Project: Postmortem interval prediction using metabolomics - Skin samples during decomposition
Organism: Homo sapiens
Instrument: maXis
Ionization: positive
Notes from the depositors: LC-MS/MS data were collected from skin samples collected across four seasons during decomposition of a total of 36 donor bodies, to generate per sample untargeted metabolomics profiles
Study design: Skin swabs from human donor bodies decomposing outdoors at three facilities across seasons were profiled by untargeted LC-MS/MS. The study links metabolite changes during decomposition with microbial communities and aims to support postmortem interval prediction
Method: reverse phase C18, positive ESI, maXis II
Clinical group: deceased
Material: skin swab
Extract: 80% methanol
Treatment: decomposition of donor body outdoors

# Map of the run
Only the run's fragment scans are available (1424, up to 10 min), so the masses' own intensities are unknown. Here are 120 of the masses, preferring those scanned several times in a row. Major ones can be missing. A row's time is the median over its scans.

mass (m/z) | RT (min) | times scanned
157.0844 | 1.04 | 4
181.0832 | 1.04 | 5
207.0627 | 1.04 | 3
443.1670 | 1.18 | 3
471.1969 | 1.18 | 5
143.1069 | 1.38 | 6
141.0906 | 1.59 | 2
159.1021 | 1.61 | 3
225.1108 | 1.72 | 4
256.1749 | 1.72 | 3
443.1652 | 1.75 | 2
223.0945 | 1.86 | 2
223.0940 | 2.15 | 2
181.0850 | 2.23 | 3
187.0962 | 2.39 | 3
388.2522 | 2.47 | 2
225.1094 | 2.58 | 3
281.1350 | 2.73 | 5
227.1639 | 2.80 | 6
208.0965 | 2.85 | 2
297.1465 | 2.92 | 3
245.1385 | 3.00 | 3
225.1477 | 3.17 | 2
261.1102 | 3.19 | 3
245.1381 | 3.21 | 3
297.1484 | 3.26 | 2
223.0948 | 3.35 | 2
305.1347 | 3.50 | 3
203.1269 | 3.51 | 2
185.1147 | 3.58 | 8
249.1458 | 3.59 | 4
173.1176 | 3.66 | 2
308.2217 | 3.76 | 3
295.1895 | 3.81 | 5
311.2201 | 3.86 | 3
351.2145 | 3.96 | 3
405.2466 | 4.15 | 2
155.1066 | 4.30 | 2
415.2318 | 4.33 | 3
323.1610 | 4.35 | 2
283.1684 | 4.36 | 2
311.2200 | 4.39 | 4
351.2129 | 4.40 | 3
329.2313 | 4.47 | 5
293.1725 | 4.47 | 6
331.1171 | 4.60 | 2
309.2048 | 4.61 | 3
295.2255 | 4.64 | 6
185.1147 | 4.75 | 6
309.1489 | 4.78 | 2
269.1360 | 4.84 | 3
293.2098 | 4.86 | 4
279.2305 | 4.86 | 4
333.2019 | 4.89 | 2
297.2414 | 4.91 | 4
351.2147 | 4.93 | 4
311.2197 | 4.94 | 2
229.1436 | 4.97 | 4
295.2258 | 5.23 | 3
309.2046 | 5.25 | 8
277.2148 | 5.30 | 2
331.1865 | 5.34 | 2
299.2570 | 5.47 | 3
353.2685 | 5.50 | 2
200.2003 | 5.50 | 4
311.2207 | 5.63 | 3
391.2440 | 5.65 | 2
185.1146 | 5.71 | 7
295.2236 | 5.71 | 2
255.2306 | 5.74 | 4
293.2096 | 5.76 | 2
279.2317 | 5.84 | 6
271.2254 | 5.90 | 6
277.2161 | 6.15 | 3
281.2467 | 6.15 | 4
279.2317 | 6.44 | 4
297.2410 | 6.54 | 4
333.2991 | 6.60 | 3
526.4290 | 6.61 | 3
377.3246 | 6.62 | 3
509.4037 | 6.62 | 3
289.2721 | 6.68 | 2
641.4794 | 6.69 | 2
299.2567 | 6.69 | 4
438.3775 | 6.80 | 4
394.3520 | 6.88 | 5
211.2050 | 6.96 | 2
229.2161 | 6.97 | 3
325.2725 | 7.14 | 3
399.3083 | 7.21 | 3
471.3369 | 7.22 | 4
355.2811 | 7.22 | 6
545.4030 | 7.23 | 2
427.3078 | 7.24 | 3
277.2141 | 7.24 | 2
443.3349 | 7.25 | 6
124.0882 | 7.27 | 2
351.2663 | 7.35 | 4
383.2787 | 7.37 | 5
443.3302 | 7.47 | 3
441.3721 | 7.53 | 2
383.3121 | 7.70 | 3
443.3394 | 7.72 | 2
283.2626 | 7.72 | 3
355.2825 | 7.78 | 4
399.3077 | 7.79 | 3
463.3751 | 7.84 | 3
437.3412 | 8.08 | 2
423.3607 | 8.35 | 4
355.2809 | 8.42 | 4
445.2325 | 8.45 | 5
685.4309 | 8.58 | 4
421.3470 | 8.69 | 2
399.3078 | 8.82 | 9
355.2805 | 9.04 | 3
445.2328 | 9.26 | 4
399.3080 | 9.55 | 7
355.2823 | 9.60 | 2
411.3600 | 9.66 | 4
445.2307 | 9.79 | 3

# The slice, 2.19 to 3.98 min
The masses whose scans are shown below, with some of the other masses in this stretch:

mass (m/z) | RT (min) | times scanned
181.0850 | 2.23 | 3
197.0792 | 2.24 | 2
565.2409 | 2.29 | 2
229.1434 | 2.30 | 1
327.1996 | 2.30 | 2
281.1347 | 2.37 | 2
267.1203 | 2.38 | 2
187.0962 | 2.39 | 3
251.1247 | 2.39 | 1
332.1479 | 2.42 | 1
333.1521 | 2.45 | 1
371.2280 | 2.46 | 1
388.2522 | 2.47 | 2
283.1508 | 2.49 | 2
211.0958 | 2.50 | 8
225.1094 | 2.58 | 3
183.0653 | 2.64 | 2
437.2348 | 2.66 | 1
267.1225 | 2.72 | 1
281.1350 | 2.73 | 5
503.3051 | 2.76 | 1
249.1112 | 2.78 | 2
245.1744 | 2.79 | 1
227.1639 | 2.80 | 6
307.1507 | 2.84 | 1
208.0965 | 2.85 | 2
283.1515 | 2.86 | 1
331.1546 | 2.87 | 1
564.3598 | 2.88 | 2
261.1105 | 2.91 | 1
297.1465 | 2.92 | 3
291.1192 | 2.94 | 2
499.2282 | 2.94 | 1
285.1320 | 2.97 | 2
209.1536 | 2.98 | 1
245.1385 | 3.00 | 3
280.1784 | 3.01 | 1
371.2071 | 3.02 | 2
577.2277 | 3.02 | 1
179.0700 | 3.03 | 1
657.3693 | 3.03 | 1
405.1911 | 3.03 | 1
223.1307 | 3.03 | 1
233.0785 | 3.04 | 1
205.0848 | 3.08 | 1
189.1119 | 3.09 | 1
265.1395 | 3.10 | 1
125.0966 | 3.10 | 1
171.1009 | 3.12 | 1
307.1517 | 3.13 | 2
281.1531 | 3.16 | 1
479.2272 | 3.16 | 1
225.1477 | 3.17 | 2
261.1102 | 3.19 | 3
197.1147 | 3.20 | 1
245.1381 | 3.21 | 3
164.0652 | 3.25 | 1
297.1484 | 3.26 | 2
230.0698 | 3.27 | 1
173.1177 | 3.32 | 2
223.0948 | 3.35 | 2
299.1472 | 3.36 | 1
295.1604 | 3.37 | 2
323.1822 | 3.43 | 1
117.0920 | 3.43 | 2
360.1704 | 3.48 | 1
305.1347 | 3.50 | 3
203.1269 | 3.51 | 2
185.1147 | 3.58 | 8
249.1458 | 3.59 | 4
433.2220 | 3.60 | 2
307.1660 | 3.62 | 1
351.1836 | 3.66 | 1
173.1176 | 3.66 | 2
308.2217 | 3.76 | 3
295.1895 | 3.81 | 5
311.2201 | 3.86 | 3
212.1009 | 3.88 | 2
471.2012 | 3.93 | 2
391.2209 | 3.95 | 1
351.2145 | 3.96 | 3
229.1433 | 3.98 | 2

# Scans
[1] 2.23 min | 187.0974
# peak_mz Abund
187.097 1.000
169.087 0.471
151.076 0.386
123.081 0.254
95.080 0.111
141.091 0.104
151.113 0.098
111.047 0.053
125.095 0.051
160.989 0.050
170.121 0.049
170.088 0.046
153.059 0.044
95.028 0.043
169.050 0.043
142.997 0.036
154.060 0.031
C9H15O4+; most likely C9H14O4 as [M+H]+. No structure assigned. This scan alone may not settle the call.
Assigned peaks: 123.081: C8H11O+ loss of CH2O2 + H2O; 125.095: C8H13O+ loss of CH2O3; 141.091: C8H13O2+ loss of CH2O2; 151.076: C9H11O2+ loss of 2 H2O; 169.087: C9H13O3+ loss of H2O; 187.097: precursor

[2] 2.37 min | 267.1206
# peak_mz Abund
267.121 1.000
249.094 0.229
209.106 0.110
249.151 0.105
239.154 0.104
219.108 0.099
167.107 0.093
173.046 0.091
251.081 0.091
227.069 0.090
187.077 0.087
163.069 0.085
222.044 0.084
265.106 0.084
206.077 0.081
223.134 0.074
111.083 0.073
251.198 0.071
Best ion formula, uncertain: C14H19O5+. This scan alone may not settle the call.

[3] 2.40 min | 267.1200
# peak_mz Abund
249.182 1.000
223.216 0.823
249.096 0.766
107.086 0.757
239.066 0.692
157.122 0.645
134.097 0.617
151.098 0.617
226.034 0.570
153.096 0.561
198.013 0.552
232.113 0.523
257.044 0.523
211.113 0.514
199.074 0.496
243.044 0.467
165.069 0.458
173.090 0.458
Best ion formula, uncertain: C14H19O5+. This scan alone may not settle the call.

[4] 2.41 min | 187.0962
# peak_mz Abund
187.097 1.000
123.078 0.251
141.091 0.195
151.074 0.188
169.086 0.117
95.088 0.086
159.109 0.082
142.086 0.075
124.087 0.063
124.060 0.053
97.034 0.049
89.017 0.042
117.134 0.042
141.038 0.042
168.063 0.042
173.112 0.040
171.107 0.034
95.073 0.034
C9H15O4+; most likely C9H14O4 as [M+H]+. No structure assigned.

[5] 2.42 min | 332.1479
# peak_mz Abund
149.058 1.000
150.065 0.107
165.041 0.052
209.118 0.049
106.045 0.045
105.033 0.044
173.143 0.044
Ion formula C18H22NO5+; adduct and structure open. This scan alone may not settle the call.
Assigned peaks: 105.033: C7H5O+; 149.058: C9H9O2+; 209.118: C12H17O3+

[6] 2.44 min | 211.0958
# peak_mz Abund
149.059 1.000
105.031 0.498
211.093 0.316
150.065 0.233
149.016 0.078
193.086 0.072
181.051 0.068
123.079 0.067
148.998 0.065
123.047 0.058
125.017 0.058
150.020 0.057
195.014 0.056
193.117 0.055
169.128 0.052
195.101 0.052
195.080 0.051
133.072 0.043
Likely 2-(2-Hydroxyethoxy)ethyl benzoate, O=C(OCCOCCO)c1ccccc1 (C11H14O4, [M+H]+). Likely class: Benzene and substituted derivatives. This scan alone may not settle the call.
Assigned peaks: 123.079: C8H11O+ loss of C3H4O3; 149.059: C9H9O2+ (*CCOC(=O)c1ccccc1); 181.051: C9H9O4+ loss of C2H6; 193.086: C11H13O3+ loss of H2O
Chance of each structure for C11H14O4 [M+H]+: 2-(2-Hydroxyethoxy)ethyl benzoate, O=C(OCCOCCO)c1ccccc1: 0.77; not listed: 0.23

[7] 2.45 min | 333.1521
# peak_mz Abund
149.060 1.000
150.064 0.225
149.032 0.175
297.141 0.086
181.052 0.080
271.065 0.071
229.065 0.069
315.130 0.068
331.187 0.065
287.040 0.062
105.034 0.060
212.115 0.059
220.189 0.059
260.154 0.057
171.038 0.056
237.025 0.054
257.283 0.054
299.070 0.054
Best ion formula, uncertain: C18H22NO5+. The selected precursor is its M+1 isotope peak.

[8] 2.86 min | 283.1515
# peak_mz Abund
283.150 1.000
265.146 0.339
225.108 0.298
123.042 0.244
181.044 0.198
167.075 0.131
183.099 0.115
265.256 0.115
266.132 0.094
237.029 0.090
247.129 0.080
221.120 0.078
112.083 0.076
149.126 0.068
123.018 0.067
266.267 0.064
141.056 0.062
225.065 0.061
Neutral losses: 2 H2O to 247.129.

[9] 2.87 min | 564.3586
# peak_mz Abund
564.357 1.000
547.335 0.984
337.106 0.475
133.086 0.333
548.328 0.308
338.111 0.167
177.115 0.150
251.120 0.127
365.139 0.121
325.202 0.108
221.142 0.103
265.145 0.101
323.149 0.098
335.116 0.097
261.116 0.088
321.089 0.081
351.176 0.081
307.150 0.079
Best ion formula, uncertain: C24H54NO13+. This scan alone may not settle the call.
Assigned peaks: 133.086: C6H13O3+; 265.145: C15H21O4+; 335.116: C10H23O12+; 547.335: C24H51O13+ loss of NH3; 548.328: C23H50NO13+ loss of CH4; 564.357: precursor

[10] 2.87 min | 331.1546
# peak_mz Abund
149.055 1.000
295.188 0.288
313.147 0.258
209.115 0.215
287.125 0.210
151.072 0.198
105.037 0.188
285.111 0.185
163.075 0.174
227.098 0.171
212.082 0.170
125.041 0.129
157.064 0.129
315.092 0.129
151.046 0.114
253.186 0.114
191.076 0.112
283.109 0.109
Ion formula C19H23O5+; adduct and structure open. This scan alone may not settle the call. Some main peaks are unassigned, so the spectrum may be mixed.

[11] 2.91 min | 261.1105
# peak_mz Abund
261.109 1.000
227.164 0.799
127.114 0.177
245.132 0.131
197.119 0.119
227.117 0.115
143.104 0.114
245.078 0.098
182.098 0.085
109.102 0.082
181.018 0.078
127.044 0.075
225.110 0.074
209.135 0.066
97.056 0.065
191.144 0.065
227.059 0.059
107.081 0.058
Best ion formula, uncertain: C13H18NaO4+. Another ion of the same compound would help confirm this. Some main peaks are unassigned, so the spectrum may be mixed.

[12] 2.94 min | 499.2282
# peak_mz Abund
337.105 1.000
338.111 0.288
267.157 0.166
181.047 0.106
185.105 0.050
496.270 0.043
Best ion formula, uncertain: C26H36NaO8+. Another ion of the same compound would help confirm this.
Assigned peaks: 181.047: C7H10NaO4+; 337.105: C18H18NaO5+

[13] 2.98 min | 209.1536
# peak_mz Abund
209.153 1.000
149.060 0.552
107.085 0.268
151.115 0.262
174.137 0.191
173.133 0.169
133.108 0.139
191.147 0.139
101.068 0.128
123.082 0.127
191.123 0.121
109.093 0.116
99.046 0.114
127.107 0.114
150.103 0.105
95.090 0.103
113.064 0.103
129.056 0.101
Best ion formula, uncertain: C13H21O2+.

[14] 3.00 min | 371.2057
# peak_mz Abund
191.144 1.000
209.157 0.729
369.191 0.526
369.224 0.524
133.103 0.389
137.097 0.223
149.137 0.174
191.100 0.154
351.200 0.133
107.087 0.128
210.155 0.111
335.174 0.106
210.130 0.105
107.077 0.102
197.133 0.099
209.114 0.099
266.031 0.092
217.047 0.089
Ion formula C19H31O7+; adduct and structure open. Some main peaks are unassigned, so the spectrum may be mixed.

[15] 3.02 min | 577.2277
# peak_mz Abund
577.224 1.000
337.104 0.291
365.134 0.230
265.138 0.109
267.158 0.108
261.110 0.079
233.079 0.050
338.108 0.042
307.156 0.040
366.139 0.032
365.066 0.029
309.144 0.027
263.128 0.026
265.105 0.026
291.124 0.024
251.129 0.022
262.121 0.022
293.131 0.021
C27H38NaO12+; most likely C27H38O12 as [M+Na]+. No structure assigned. Another ion of the same compound would help confirm this.
Assigned peaks: 251.129: C14H19O4+; 291.124: C16H19O5+; 307.156: C17H23O5+; 309.144: C18H22NaO3+; 337.104: C18H18NaO5+; 365.066: C11H18NaO12+; 365.134: C20H22NaO5+; 577.224: precursor

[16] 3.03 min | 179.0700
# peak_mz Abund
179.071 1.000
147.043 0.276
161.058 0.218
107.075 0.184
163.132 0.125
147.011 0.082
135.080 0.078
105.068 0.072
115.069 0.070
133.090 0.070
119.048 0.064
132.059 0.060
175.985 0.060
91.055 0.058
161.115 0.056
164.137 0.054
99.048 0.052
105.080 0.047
C10H11O3+; most likely C10H10O3 as [M+H]+. No structure assigned.

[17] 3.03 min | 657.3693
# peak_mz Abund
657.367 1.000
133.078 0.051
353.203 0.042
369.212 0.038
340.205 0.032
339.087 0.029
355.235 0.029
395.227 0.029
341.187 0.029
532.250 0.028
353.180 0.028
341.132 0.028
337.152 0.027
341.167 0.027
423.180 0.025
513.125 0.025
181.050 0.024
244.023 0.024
Best ion formula, uncertain: C28H58NaO15+. Another ion of the same compound would help confirm this.
Assigned peaks: 181.050: C9H9O4+; 337.152: C14H25O9+; 353.180: C15H29O9+; 355.235: C16H35O8+; 369.212: C16H33O9+; 395.227: C18H35O9+; 423.180: C16H32NaO11+; 657.367: precursor

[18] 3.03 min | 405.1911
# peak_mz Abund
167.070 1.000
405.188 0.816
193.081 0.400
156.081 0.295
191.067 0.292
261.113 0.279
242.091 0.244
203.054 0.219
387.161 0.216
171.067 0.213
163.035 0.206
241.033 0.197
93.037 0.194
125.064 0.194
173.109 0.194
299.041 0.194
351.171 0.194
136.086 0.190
Best ion formula, uncertain: C22H29O7+. This scan alone may not settle the call. Some main peaks are unassigned, so the spectrum may be mixed.

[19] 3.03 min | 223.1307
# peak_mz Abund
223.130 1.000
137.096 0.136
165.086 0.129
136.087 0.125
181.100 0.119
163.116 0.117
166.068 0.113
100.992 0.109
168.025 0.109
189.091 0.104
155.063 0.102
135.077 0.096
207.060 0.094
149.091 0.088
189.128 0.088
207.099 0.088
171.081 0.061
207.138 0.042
No annotation.

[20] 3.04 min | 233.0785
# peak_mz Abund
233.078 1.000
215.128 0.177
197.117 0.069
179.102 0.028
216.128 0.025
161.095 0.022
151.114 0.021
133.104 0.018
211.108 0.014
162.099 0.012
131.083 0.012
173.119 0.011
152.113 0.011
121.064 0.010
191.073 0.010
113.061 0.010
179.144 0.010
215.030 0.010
Best ion formula, uncertain: C11H14NaO4+. Another ion of the same compound would help confirm this.

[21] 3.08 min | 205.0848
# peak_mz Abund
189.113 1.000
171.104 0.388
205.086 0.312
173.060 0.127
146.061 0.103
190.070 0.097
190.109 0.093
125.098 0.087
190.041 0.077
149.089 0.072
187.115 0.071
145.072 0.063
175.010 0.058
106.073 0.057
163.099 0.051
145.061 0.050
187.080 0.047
Ion formula C12H13O3+; adduct and structure open. This scan alone may not settle the call. Some main peaks are unassigned, so the spectrum may be mixed.

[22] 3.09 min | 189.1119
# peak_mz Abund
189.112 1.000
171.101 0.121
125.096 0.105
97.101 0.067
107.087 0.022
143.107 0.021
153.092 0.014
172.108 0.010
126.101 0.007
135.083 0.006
[M+H]+, C9H16O4, O=C(O)CCCCCCCC(=O)O, Azelaic acid [level 2]. Belongs to Lipids and lipid-like molecules / Fatty Acyls.
Assigned peaks: 97.101: C7H13+ loss of C2H4O4; 107.087: C8H11+; 125.096: C8H13O+ loss of CH2O2 + H2O; 143.107: C8H15O2+ loss of CH2O2; 153.092: C9H13O2+ loss of 2 H2O; 171.101: C9H15O3+ loss of H2O; 189.112: precursor

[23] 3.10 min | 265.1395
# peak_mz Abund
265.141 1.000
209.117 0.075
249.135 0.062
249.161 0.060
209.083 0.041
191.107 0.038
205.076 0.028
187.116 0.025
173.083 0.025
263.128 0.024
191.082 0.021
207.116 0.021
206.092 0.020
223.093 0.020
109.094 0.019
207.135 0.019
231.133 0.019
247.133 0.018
Best ion formula, uncertain: C15H21O4+. This scan alone may not settle the call.

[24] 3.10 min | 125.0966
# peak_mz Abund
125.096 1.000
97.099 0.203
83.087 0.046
Ion formula C8H13O+; adduct and structure open. This scan alone may not settle the call.

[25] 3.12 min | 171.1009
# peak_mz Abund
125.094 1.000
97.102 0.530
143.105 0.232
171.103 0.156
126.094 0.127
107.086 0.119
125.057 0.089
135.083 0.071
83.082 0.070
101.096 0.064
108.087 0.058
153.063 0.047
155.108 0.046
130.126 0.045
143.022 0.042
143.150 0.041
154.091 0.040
Appears at about the same time as scan 22, and together they fit one molecule, C9H16O4, as [M+H]+ there and [M+H-H2O]+ here. So this ion is probably C9H15O3+.

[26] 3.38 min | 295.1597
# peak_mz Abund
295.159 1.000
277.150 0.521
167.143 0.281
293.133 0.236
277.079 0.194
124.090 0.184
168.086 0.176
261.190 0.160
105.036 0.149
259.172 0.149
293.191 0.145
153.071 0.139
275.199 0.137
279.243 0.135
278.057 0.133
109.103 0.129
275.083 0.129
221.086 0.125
Neutral losses: H2O to 277.150.

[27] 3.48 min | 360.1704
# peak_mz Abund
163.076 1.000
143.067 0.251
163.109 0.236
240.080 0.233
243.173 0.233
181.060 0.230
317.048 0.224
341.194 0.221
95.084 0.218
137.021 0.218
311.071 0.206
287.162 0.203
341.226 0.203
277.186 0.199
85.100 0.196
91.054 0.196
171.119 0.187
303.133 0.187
Low-mass fragments fit 85.100 C6H13+.

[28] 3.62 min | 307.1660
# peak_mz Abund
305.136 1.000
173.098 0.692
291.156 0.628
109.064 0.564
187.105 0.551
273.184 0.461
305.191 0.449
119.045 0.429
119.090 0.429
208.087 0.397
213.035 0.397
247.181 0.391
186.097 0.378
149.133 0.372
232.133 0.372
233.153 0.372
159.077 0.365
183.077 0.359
Neutral losses: C2H5NO2 to 232.133. Low-mass fragments fit 149.133 C11H17+.

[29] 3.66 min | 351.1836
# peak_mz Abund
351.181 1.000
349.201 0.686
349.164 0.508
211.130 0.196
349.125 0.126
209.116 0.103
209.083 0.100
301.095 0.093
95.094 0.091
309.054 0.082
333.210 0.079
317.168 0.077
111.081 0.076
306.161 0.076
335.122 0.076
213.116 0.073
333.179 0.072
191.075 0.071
Neutral losses: CH3NO to 306.161.

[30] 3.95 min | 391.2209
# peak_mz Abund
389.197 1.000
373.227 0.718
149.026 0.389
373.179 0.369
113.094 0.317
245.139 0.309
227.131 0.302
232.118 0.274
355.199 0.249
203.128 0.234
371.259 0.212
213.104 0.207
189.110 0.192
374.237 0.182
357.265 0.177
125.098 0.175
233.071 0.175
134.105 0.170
Neutral losses: 2 H2O to 355.199. Low-mass fragments fit 125.098 C8H13O+.

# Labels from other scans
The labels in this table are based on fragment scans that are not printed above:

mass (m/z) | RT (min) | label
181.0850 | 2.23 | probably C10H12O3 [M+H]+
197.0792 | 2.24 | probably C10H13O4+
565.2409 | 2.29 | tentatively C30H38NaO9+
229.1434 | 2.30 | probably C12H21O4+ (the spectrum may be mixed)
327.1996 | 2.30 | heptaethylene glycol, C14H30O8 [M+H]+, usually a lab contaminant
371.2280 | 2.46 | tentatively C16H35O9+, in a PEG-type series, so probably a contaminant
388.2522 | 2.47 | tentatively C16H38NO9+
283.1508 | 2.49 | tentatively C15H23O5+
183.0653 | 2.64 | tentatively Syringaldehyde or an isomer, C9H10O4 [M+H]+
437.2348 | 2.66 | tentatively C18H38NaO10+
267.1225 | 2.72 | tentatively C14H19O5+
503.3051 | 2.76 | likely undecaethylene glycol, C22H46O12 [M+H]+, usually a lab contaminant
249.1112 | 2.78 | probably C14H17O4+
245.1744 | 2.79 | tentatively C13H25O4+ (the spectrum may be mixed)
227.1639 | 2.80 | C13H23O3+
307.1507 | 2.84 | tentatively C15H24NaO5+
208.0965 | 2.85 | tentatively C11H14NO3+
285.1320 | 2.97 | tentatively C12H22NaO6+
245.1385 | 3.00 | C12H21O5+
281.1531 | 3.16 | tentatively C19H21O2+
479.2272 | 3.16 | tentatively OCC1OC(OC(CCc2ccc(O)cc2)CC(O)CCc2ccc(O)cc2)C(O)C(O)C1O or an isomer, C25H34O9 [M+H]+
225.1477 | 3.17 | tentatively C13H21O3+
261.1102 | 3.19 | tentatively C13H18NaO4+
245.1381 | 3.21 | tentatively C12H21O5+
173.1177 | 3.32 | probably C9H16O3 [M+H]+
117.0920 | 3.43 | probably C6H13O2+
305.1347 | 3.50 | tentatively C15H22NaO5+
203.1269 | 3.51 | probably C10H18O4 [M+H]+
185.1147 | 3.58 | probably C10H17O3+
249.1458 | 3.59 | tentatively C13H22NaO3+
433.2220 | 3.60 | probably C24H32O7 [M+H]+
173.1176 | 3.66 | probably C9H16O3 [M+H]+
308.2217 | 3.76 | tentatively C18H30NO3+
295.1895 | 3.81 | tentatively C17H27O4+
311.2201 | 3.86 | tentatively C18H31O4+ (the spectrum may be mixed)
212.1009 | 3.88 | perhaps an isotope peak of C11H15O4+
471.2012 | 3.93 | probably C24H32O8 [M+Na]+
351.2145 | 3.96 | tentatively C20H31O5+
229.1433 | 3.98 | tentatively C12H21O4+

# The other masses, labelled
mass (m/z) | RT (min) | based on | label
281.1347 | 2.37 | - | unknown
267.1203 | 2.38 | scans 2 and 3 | tentatively C14H19O5+
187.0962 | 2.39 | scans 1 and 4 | probably C9H14O4 [M+H]+
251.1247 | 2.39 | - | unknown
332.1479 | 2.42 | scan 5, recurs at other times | probably C18H22NO5+ (perhaps background, or a peak's tail)
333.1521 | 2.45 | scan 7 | perhaps an isotope peak of C18H22NO5+
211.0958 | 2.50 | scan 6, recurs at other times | likely 2-(2-Hydroxyethoxy)ethyl benzoate, C11H14O4 [M+H]+, usually a lab contaminant (perhaps background, or a peak's tail)
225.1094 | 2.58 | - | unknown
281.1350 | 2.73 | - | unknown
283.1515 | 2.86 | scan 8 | unknown
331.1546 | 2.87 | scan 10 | probably C19H23O5+ (the spectrum may be mixed)
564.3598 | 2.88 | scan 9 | tentatively C24H54NO13+
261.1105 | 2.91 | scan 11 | tentatively C13H18NaO4+ (the spectrum may be mixed)
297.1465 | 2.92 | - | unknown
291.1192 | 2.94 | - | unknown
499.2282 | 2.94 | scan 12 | tentatively C26H36NaO8+
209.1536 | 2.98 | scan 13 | tentatively C13H21O2+
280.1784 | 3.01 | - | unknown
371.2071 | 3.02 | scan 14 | probably C19H31O7+ (the spectrum may be mixed)
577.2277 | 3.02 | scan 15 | probably C27H38O12 [M+Na]+
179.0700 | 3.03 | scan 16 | probably C10H10O3 [M+H]+
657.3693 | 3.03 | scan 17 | tentatively C28H58NaO15+
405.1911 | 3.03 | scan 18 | tentatively C22H29O7+ (the spectrum may be mixed)
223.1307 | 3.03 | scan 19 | unknown
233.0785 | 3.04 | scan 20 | tentatively C11H14NaO4+
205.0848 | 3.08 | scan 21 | probably C12H13O3+ (the spectrum may be mixed)
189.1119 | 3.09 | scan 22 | putatively Azelaic acid, C9H16O4 [M+H]+
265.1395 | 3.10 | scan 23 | tentatively C15H21O4+
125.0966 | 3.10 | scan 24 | probably C8H13O+
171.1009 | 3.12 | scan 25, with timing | probably [M+H-H2O]+ of the molecule that gives 189.1119 (putatively Azelaic acid)
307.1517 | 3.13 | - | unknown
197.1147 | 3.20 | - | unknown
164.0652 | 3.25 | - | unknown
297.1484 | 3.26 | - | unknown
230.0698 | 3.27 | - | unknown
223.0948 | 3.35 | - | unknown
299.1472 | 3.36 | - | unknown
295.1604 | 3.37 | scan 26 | unknown
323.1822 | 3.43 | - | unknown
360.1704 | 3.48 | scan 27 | unknown
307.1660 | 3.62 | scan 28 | unknown
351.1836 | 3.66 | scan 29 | unknown
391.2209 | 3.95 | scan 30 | unknown

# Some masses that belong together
- At 3.09 min, 2 masses probably come from one molecule, putatively Azelaic acid (C9H16O4): 189.1119 [M+H]+ and 171.1009 [M+H-H2O]+.